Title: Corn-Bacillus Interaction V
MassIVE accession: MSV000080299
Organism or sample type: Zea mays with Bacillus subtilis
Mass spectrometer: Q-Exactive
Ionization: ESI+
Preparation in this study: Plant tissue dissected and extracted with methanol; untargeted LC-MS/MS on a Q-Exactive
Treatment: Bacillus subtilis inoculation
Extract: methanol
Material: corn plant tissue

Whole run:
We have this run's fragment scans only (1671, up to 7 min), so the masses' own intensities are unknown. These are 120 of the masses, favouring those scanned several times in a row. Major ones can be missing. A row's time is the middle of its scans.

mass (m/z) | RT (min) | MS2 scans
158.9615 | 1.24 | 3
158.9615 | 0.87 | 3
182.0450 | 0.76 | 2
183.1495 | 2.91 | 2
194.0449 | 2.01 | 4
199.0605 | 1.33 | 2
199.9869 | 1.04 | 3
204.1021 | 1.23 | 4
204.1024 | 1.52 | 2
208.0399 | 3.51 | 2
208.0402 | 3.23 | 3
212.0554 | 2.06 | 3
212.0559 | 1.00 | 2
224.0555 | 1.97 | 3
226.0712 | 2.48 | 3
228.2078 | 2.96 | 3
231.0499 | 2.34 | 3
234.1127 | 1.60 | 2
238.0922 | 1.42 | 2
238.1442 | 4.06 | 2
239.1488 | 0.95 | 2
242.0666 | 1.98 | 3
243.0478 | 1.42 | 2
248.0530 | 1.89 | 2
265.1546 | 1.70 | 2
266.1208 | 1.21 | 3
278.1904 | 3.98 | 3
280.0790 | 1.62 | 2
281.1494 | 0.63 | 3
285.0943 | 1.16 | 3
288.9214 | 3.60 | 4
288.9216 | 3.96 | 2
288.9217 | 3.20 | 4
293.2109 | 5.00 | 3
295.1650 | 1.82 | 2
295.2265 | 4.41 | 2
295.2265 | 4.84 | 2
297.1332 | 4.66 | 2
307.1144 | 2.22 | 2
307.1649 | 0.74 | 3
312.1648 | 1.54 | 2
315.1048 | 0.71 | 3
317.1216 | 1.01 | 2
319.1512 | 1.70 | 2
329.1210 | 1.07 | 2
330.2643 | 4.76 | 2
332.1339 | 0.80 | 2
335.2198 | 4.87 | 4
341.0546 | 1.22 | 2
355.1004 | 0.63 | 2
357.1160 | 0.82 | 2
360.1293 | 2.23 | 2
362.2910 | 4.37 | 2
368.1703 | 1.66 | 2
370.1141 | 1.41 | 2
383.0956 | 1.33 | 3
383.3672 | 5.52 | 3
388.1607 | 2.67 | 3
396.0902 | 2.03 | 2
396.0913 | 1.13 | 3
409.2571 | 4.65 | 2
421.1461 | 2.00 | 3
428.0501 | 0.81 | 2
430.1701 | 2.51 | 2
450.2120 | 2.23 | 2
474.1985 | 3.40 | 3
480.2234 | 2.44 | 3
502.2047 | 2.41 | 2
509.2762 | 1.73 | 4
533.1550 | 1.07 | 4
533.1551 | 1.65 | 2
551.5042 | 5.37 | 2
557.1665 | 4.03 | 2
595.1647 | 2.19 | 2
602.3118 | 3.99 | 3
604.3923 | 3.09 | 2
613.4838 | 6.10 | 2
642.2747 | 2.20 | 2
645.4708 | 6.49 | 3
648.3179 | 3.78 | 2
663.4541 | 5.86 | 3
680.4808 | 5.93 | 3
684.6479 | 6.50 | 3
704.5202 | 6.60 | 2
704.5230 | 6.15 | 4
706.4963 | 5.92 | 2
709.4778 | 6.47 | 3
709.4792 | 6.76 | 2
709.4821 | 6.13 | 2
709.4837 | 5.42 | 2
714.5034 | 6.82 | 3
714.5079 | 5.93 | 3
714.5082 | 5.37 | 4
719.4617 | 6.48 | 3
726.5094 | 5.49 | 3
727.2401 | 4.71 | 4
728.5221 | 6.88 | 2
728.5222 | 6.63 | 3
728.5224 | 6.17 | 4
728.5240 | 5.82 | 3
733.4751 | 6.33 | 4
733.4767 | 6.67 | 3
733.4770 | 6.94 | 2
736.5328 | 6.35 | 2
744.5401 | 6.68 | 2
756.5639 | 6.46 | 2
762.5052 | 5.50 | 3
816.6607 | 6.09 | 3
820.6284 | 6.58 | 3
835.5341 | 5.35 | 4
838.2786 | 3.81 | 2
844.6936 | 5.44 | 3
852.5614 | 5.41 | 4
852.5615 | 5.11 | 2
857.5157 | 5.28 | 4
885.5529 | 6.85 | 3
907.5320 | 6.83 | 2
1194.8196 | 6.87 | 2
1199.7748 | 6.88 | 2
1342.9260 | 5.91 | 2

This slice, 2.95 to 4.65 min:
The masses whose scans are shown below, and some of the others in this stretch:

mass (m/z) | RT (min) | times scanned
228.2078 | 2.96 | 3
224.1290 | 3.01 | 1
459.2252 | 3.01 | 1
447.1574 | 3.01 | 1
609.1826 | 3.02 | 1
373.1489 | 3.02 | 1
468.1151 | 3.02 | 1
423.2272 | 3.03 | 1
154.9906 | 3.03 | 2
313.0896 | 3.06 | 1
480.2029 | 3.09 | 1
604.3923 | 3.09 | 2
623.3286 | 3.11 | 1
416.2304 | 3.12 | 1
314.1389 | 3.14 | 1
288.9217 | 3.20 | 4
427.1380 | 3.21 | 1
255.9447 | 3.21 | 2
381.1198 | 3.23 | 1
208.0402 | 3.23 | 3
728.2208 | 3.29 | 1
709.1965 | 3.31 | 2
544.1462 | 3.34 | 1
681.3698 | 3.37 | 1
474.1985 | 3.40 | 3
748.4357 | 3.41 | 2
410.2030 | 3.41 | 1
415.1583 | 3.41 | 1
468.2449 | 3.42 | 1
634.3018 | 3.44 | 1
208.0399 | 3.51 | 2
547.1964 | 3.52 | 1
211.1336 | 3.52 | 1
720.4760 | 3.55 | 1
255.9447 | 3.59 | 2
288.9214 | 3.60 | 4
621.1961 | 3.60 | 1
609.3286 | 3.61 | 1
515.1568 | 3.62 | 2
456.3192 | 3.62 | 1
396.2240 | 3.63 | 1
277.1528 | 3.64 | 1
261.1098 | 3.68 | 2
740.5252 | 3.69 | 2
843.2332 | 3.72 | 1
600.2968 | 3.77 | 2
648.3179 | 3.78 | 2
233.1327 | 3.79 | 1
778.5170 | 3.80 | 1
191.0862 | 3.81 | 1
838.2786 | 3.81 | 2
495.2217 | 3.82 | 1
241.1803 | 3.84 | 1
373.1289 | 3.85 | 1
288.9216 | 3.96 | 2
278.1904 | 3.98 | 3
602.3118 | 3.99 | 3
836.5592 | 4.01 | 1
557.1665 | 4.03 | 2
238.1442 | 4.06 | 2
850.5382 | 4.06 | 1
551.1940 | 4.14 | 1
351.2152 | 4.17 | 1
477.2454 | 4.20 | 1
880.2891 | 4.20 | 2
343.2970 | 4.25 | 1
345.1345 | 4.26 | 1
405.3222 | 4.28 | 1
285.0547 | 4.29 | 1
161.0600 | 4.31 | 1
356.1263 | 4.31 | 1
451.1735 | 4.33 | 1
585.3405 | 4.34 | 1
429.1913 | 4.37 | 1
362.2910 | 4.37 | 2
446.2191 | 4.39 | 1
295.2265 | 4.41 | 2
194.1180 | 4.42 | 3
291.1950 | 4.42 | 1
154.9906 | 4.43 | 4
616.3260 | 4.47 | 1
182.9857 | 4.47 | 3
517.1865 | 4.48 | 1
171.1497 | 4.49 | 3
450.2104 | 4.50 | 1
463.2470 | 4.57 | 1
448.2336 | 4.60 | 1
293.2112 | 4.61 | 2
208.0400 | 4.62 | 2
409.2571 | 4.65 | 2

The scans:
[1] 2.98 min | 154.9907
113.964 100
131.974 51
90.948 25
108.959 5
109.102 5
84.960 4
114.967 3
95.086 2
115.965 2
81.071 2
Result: Likely inorganic or metal-containing ion.

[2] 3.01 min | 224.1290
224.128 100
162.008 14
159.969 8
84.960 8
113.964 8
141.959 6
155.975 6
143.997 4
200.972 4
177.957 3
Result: Ion formula probably C12H18NO3+. The call may need more than this one scan.

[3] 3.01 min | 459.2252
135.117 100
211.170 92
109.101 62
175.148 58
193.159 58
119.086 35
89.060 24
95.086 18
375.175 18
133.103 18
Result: Tentatively CC1=CC(=O)CC(C)(C)C1CCC(C)OC1OC(COC(=O)CC(=O)O)C(O)C(O)C1O or a related isomer (C22H34O10, [M+H]+).
Peak formulas, by exact mass:
- 211.170 = C13H23O2+
- 193.159 = C13H21O+
- 175.148 = C13H19+
- 135.117 = C10H15+
- 119.086 = C9H11+
- 109.101 = C8H13+
- 95.086 = C7H11+
- 89.060 = C4H9O2+

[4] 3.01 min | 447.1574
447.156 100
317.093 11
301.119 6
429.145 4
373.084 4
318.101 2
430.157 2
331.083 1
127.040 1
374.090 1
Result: C20H28N2NaO6S+; most likely C20H28N2O6S as [M+Na]+. No structure assigned. A better scan would help confirm this.
Peak formulas, by exact mass:
- 447.156 = C20H28N2NaO6S+ (precursor)
- 429.145 = C20H26N2NaO5S+ (H2O lost)
- 373.084 = C16H18N2NaO5S+ (C4H10O lost)
- 318.101 = C13H20NO6S+
- 317.093 = C14H18N2NaO3S+

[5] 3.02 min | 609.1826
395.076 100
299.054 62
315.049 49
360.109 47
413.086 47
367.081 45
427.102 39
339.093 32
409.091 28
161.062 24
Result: Ion formula C28H33O15+; adduct and structure open.
Peak formulas, by exact mass:
- 427.102 = C22H19O9+
- 413.086 = C21H17O9+
- 367.081 = C20H15O7+
- 339.093 = C12H19O11+
- 315.049 = C16H11O7+
- 299.054 = C16H11O6+

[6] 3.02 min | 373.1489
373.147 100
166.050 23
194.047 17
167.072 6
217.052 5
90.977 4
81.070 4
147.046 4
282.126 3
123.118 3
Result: Ion formula probably C15H26NaO9+. This ion alone may not settle the call.

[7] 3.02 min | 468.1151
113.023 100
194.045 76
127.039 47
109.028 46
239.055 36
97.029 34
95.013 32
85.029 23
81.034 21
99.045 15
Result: Ion formula probably C20H22NO12+.
Possible structures for C20H21NO12 [M+H]+ (probability):
- COc1ccc2c(c1)OC(OC1OC(COC(=O)c3ccco3)C(O)C(O)C1O)C(=O)N2O (in silico): 0.14
- something else: 0.86
Peak formulas, by exact mass:
- 239.055 = C11H11O6+
- 194.045 = C9H8NO4+
- 127.039 = C6H7O3+
- 113.023 = C5H5O3+
- 109.028 = C6H5O2+
- 97.029 = C5H5O2+
- 95.013 = C5H3O2+
- 85.029 = C4H5O2+
- 81.034 = C5H5O+

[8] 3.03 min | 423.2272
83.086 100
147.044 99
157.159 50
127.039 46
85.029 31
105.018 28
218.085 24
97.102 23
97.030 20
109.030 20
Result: Small ions: 157.159 C10H21O+, 105.018 C3H5O4+, 85.029 C4H5O2+, 83.086 C6H11+.

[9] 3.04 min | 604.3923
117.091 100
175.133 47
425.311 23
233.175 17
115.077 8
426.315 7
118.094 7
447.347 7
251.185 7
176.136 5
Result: C27H58NO13+; most likely C27H54O13 as [M+NH4]+. No structure assigned.
Possible structures for C27H54O13 [M+NH4]+ (probability):
- CC(O)COC(C)COC(C)COC(C)COC(C)COC(C)COC(C)COC1OC(CO)C(O)C(O)C1O (in silico): 0.14
- CC(CO)OCC(C)OCC(C)OCC(C)OCC(C)OCC(C)OCC(C)OC1OC(CO)C(O)C(O)C1O (in silico): 0.04
- something else: 0.82
Peak formulas, by exact mass:
- 425.311 = C21H45O8+
- 251.185 = C12H27O5+
- 233.175 = C12H25O4+
- 175.133 = C9H19O3+
- 117.091 = C6H13O2+

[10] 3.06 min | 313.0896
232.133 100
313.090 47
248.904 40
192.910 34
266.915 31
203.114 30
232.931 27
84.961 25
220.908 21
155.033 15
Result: Ion formula C12H18NaO8+; adduct and structure open. A better scan would help confirm this. Much of the strong signal is not assigned to this ion.

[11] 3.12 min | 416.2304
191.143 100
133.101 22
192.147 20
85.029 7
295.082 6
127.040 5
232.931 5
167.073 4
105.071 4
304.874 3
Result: Small ions: 133.101 C10H13+, 85.029 C4H5O2+.

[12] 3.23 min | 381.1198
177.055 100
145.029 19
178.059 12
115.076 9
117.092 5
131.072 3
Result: Ion formula C18H21O9+; adduct and structure open.
Peak formulas, by exact mass:
- 177.055 = C10H9O3+
- 145.029 = C9H5O2+
- 115.076 = C6H11O2+

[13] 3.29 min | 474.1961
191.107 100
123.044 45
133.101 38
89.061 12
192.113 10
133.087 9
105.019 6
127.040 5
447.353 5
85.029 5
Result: Small ions: 133.101 C10H13+, 123.044 C7H7O2+, 105.019 C3H5O4+.

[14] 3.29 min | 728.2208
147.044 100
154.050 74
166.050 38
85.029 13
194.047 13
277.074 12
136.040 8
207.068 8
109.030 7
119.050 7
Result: Small ions: 154.050 C7H8NO3+, 85.029 C4H5O2+.

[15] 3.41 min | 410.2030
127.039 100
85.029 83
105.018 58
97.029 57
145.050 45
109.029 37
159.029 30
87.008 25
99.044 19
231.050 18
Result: C17H32NO10+; most likely C17H28O10 as [M+NH4]+. No structure assigned.
Possible structures for C17H28O10 [M+NH4]+ (probability):
- CCCCCCCC(=O)OC1OC(COC(=O)CC(=O)O)C(O)C(O)C1O (in silico): 0.19
- something else: 0.81
Peak formulas, by exact mass:
- 159.029 = C6H7O5+
- 145.050 = C6H9O4+
- 127.039 = C6H7O3+
- 109.029 = C6H5O2+
- 105.018 = C3H5O4+
- 99.044 = C5H7O2+
- 97.029 = C5H5O2+
- 87.008 = C3H3O3+
- 85.029 = C4H5O2+

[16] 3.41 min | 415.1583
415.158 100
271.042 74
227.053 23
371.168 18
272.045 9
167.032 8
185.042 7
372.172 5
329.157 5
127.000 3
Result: Comes out with scan 15, and together they fit one molecule, C17H28O10, as [M+NH4]+ there and [M+Na]+ here. So this ion is probably C17H28NaO10+.
Possible structures for C17H28O10 [M+Na]+ (probability):
- CCCCCCCC(=O)OC1OC(COC(=O)CC(=O)O)C(O)C(O)C1O (in silico): 0.19
- something else: 0.81
Peak formulas, by exact mass:
- 415.158 = C17H28NaO10+ (precursor)
- 371.168 = C16H28NaO8+ (CO2 lost)
- 329.157 = C14H26NaO7+ (C3H2O3 lost)
- 271.042 = C9H12NaO8+
- 227.053 = C8H12NaO6+
- 185.042 = C6H10NaO5+
- 167.032 = C6H8NaO4+
- 127.000 = C3H4NaO4+

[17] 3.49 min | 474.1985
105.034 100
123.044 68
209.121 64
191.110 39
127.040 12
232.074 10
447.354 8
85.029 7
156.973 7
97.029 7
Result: Small ions: 123.044 C7H7O2+, 97.029 C5H5O2+, 85.029 C4H5O2+.

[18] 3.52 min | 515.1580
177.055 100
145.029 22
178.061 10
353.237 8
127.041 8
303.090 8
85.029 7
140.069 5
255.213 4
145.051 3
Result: Ion formula probably C26H27O11+. A better scan would help confirm this.
Peak formulas, by exact mass:
- 177.055 = C10H9O3+
- 145.029 = C9H5O2+
- 85.029 = C4H5O2+

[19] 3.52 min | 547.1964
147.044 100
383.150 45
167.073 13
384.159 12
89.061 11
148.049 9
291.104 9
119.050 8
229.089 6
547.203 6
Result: C31H31O9+; most likely C31H30O9 as [M+H]+. No structure assigned.
Peak formulas, by exact mass:
- 547.203 = C31H31O9+ (precursor)
- 384.159 = C22H24O6+•
- 383.150 = C22H23O6+
- 147.044 = C9H7O2+
- 119.050 = C8H7O+

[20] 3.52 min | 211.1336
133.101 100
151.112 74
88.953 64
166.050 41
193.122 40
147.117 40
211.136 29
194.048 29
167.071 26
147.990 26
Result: C12H19O3+; most likely C12H18O3 as [M+H]+. No structure assigned.
Possible structures for C12H18O3 [M+H]+ (probability):
- Jasmonic acid, CCC=CCC1C(=O)CCC1CC(=O)O: 0.15
- something else: 0.85
Peak formulas, by exact mass:
- 193.122 = C12H17O2+ (H2O lost)
- 167.071 = C9H11O3+ (C3H8 lost)
- 151.112 = C10H15O+ (C2H4O2 lost)
- 147.117 = C11H15+ (CH2O2 + H2O lost)
- 133.101 = C10H13+ (C2H6O3 lost)

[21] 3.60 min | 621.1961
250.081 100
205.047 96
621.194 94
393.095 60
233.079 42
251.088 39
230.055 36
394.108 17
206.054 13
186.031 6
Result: C31H34NaO12+; most likely C31H34O12 as [M+Na]+. No structure assigned.
Possible structures for C31H34O12 [M+Na]+ (probability):
- COc1cc(C(O)C(CO)Oc2c(OC)cc(C3Oc4c(O)cc(C=CC=O)cc4C3CO)cc2OC)cc(OC)c1O (in silico): 0.12
- COc1cc(C(O)C(CO)Oc2c(OC)cc(C3Oc4c(OC)cc(C=CC(=O)O)cc4C3CO)cc2OC)ccc1O (in silico): 0.03
- something else: 0.85
Peak formulas, by exact mass:
- 621.194 = C31H34NaO12+ (precursor)
- 393.095 = C20H18NaO7+
- 251.088 = C11H16NaO5+
- 250.081 = C11H15NaO5+•
- 233.079 = C11H14NaO4+
- 230.055 = C11H11NaO4+•
- 205.047 = C9H10NaO4+

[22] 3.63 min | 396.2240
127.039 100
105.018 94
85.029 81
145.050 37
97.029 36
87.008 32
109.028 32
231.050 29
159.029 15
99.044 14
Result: C17H34NO9+; most likely C17H30O9 as [M+NH4]+. No structure assigned.
Possible structures for C17H30O9 [M+NH4]+ (probability):
- CCCCCCCCOC1OC(COC(=O)CC(=O)O)C(O)C(O)C1O (in silico): 0.17
- something else: 0.83
Peak formulas, by exact mass:
- 159.029 = C6H7O5+
- 145.050 = C6H9O4+
- 127.039 = C6H7O3+
- 109.028 = C6H5O2+
- 105.018 = C3H5O4+
- 99.044 = C5H7O2+
- 97.029 = C5H5O2+
- 87.008 = C3H3O3+
- 85.029 = C4H5O2+

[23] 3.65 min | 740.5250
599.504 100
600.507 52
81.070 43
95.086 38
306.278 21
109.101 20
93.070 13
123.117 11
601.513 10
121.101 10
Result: Lipid: PE 36:4 (C41H74NO8P, [M+H]+). Only the total of carbons and double bonds is known.
Peak formulas, by exact mass:
- 599.504 = C39H67O4+
- 306.278 = C20H36NO+
- 123.117 = C9H15+
- 121.101 = C9H13+
- 109.101 = C8H13+
- 95.086 = C7H11+
- 93.070 = C7H9+
- 81.070 = C6H9+

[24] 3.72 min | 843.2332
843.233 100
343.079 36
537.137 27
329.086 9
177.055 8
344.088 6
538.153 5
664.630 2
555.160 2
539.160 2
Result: Smiglaside C (Not validated), COc1cc(C=CC(=O)OCC2OC(CO)(OC3OC(COC(C)=O)C(OC(C)=O)C(O)C3OC(C)=O)C(OC(=O)C=Cc3ccc(O)c(OC)c3)C2O)ccc1O or a close isomer (C38H44O20, [M+Na]+). Likely class: Carboxylic acids and derivatives.
Possible structures for C38H44O20 [M+Na]+ (probability):
- Smiglaside C (Not validated), COc1cc(C=CC(=O)OCC2OC(CO)(OC3OC(COC(C)=O)C(OC(C)=O)C(O)C3OC(C)=O)C(OC(=O)C=Cc3ccc(O)c(OC)c3)C2O)ccc1O: 0.42
- COc1cc(C=CC(=O)OCC2OC(COC(C)=O)(OC3OC(COC(C)=O)C(O)C(O)C3OC(C)=O)C(OC(=O)C=Cc3ccc(O)c(OC)c3)C2O)ccc1O: 0.04
- something else: 0.54
Peak formulas, by exact mass:
- 843.233 = C38H44NaO20+ (precursor)
- 555.160 = C30H28NaO9+
- 343.079 = C16H16NaO7+
- 177.055 = C10H9O3+

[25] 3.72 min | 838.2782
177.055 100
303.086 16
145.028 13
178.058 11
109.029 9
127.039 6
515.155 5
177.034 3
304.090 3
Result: Smiglaside C (Not validated), COc1cc(C=CC(=O)OCC2OC(CO)(OC3OC(COC(C)=O)C(OC(C)=O)C(O)C3OC(C)=O)C(OC(=O)C=Cc3ccc(O)c(OC)c3)C2O)ccc1O or a close isomer (C38H44O20, [M+NH4]+).
Possible structures for C38H44O20 [M+NH4]+ (probability):
- Smiglaside C (Not validated), COc1cc(C=CC(=O)OCC2OC(CO)(OC3OC(COC(C)=O)C(OC(C)=O)C(O)C3OC(C)=O)C(OC(=O)C=Cc3ccc(O)c(OC)c3)C2O)ccc1O: 0.35
- COc1cc(C=CC(=O)OCC2OC(COC(C)=O)(OC3OC(COC(C)=O)C(O)C(O)C3O)C(OC(=O)C=Cc3ccc(O)c(OC)c3)C2OC(C)=O)ccc1O: 0.03
- something else: 0.62
Peak formulas, by exact mass:
- 515.155 = C26H27O11+
- 303.086 = C16H15O6+
- 177.055 = C10H9O3+
- 145.028 = C9H5O2+
- 127.039 = C6H7O3+
- 109.029 = C6H5O2+

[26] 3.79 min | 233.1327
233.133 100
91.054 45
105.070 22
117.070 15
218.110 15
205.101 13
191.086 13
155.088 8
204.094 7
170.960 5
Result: Ion formula C18H17+; adduct and structure open.
Possible structures (probability):
- C=CC=C1c2ccccc2CCc2ccccc21 as [M+H]+: 0.11
- OCCC=C1c2ccccc2CCc2ccccc21 as [M+H-H2O]+: 0.03
- something else: 0.86
Peak formulas, by exact mass:
- 233.133 = C18H17+ (precursor)
- 218.110 = C17H14+•
- 205.101 = C16H13+ (C2H4 lost)
- 204.094 = C16H12+•
- 191.086 = C15H11+ (C3H6 lost)
- 117.070 = C9H9+
- 105.070 = C8H9+
- 91.054 = C7H7+

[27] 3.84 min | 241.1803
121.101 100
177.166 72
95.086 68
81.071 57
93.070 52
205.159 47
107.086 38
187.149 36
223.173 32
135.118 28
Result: Ion formula C14H25O3+; adduct and structure open.
Peak formulas, by exact mass:
- 205.159 = C14H21O+ (2 H2O lost)
- 187.149 = C14H19+ (3 H2O lost)
- 121.101 = C9H13+
- 107.086 = C8H11+
- 95.086 = C7H11+
- 93.070 = C7H9+
- 81.071 = C6H9+

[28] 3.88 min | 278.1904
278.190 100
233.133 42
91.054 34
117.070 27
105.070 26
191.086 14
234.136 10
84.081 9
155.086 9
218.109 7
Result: Ion formula C20H24N+; adduct and structure open.
Peak formulas, by exact mass:
- 278.190 = C20H24N+ (precursor)
- 233.133 = C18H17+ (C2H7N lost)
- 218.109 = C17H14+•
- 191.086 = C15H11+ (C5H13N lost)
- 155.086 = C12H11+
- 117.070 = C9H9+
- 105.070 = C8H9+
- 91.054 = C7H7+
- 84.081 = C5H10N+

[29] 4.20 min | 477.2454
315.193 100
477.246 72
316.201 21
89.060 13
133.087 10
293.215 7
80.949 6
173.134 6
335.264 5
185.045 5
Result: C24H38NaO8+; most likely C24H38O8 as [M+Na]+. No structure assigned.
Peak formulas, by exact mass:
- 477.246 = C24H38NaO8+ (precursor)
- 316.201 = C18H29NaO3+•
- 315.193 = C18H28NaO3+
- 185.045 = C8H9O5+
- 89.060 = C4H9O2+

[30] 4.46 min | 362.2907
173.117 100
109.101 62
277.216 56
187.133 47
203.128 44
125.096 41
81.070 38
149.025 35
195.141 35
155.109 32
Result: Probably FA 19:1;O3, C19H36O5, as [M+NH4]+. A better scan would help confirm this.
Peak formulas, by exact mass:
- 277.216 = C18H29O2+
- 203.128 = C10H19O4+
- 187.133 = C10H19O3+
- 173.117 = C9H17O3+
- 125.096 = C8H13O+
- 109.101 = C8H13+
- 81.070 = C6H9+

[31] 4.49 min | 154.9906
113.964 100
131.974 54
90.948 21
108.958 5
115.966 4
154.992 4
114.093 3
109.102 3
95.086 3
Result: Likely inorganic or metal-containing ion.

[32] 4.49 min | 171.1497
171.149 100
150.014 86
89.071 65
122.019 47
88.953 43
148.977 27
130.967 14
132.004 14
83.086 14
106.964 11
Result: Ion formula probably C9H19N2O+. The call may need more than this one scan. Much of the strong signal is not assigned to this ion.

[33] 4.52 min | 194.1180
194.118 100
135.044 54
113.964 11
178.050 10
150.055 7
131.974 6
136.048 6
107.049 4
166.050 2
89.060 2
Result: C11H16NO2+; most likely C11H15NO2 as [M+H]+. No structure assigned.
Peak formulas, by exact mass:
- 194.118 = C11H16NO2+ (precursor)
- 150.055 = C8H8NO2+ (C3H8 lost)
- 135.044 = C8H7O2+ (C3H9N lost)
- 107.049 = C7H7O+ (C4H9NO lost)

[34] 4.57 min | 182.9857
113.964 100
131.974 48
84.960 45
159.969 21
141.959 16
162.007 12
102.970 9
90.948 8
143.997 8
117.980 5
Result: Likely inorganic or metal-containing ion.

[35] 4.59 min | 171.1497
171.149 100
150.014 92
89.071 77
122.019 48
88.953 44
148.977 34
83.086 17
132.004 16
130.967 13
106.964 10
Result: Ion formula probably C9H19N2O+. The call may need more than this one scan. Much of the strong signal is not assigned to this ion.

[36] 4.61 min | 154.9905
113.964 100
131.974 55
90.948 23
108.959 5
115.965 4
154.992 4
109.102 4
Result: Likely inorganic or metal-containing ion.

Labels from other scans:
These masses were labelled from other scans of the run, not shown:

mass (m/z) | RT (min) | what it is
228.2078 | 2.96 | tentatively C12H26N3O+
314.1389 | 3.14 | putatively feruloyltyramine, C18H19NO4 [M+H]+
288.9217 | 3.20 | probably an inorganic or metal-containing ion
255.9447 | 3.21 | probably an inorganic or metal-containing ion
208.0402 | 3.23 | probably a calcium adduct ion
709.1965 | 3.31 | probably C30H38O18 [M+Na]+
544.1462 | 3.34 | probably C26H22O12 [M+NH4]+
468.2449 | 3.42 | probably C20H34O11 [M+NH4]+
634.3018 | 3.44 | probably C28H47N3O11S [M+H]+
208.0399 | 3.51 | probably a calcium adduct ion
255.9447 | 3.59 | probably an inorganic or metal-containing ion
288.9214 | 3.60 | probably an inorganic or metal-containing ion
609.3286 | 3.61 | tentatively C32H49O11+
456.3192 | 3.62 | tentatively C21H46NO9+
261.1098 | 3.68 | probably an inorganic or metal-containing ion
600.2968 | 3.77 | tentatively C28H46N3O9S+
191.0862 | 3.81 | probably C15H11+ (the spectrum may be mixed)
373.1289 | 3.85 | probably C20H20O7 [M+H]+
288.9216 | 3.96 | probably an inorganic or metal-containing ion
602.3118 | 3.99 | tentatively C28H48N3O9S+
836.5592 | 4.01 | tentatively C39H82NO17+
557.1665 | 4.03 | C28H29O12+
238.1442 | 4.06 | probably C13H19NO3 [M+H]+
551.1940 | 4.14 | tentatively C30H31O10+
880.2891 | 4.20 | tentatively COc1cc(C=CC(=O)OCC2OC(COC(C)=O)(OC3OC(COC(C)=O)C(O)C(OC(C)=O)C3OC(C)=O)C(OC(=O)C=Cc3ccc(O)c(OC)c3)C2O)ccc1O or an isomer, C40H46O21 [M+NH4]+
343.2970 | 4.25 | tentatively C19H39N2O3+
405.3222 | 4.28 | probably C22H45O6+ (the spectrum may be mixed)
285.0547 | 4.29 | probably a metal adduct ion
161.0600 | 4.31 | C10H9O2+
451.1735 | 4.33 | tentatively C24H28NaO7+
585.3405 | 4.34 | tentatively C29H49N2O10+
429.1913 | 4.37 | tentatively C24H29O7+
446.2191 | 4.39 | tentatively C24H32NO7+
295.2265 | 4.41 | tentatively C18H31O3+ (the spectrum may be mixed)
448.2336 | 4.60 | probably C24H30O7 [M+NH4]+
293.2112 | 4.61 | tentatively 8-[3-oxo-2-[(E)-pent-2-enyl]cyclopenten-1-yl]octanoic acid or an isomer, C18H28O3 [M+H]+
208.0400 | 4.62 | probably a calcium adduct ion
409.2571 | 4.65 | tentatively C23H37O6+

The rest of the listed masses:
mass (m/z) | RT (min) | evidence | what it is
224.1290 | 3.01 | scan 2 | tentatively C12H18NO3+
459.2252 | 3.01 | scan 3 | tentatively CC1=CC(=O)CC(C)(C)C1CCC(C)OC1OC(COC(=O)CC(=O)O)C(O)C(O)C1O or an isomer, C22H34O10 [M+H]+
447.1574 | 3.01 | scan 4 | probably C20H28N2O6S [M+Na]+
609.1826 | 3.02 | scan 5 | C28H33O15+
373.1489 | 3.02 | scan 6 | tentatively C15H26NaO9+
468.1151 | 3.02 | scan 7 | tentatively C20H22NO12+
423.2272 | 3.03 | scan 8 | unknown
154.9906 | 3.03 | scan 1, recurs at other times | probably an inorganic or metal-containing ion (perhaps background, or a peak's tail)
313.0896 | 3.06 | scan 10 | probably C12H18NaO8+ (the spectrum may be mixed)
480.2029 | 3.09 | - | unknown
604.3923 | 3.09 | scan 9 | probably C27H54O13 [M+NH4]+
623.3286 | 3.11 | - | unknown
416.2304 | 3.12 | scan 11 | unknown
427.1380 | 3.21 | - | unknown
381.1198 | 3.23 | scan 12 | C18H21O9+
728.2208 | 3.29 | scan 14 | unknown
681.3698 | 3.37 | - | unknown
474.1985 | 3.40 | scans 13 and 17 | unknown
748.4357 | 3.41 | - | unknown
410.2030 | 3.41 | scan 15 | probably C17H28O10 [M+NH4]+
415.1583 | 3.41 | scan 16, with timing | probably [M+Na]+ of the molecule that gives 410.2030 (C17H28O10)
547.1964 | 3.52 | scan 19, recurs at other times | probably C31H30O9 [M+H]+ (perhaps background, or a peak's tail)
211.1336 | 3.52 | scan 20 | probably C12H18O3 [M+H]+
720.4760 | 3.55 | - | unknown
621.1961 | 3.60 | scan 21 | probably C31H34O12 [M+Na]+
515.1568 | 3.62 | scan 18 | tentatively C26H27O11+
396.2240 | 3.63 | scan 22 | probably C17H30O9 [M+NH4]+
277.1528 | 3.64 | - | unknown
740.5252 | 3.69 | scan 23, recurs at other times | PE 36:4, C41H74NO8P [M+H]+ (perhaps background, or a peak's tail)
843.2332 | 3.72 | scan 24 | Smiglaside C (Not validated) or an isomer, C38H44O20 [M+Na]+
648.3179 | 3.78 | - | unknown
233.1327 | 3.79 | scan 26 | C18H17+
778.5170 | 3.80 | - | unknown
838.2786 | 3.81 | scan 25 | Smiglaside C (Not validated) or an isomer, C38H44O20 [M+NH4]+
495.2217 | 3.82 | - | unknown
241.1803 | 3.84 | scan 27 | C14H25O3+
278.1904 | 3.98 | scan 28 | C20H24N+
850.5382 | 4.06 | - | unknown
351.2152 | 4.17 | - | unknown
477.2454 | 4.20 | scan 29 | probably C24H38O8 [M+Na]+
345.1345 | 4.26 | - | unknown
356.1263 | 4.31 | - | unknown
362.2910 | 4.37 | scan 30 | likely FA 19:1;O3, C19H36O5 [M+NH4]+
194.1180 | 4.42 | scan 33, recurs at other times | probably C11H15NO2 [M+H]+ (perhaps background, or a peak's tail)
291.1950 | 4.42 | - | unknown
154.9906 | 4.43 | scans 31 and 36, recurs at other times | probably an inorganic or metal-containing ion (perhaps background, or a peak's tail)
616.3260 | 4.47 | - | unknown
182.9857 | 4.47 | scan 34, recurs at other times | probably an inorganic or metal-containing ion (perhaps background, or a peak's tail)
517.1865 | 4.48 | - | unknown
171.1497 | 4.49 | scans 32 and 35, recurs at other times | tentatively C9H19N2O+ (the spectrum may be mixed) (perhaps background, or a peak's tail)
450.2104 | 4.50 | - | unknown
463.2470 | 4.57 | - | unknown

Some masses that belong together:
- At 3.41 min, 2 masses probably come from one molecule, C17H28O10: 410.2030 [M+NH4]+ and 415.1583 [M+Na]+.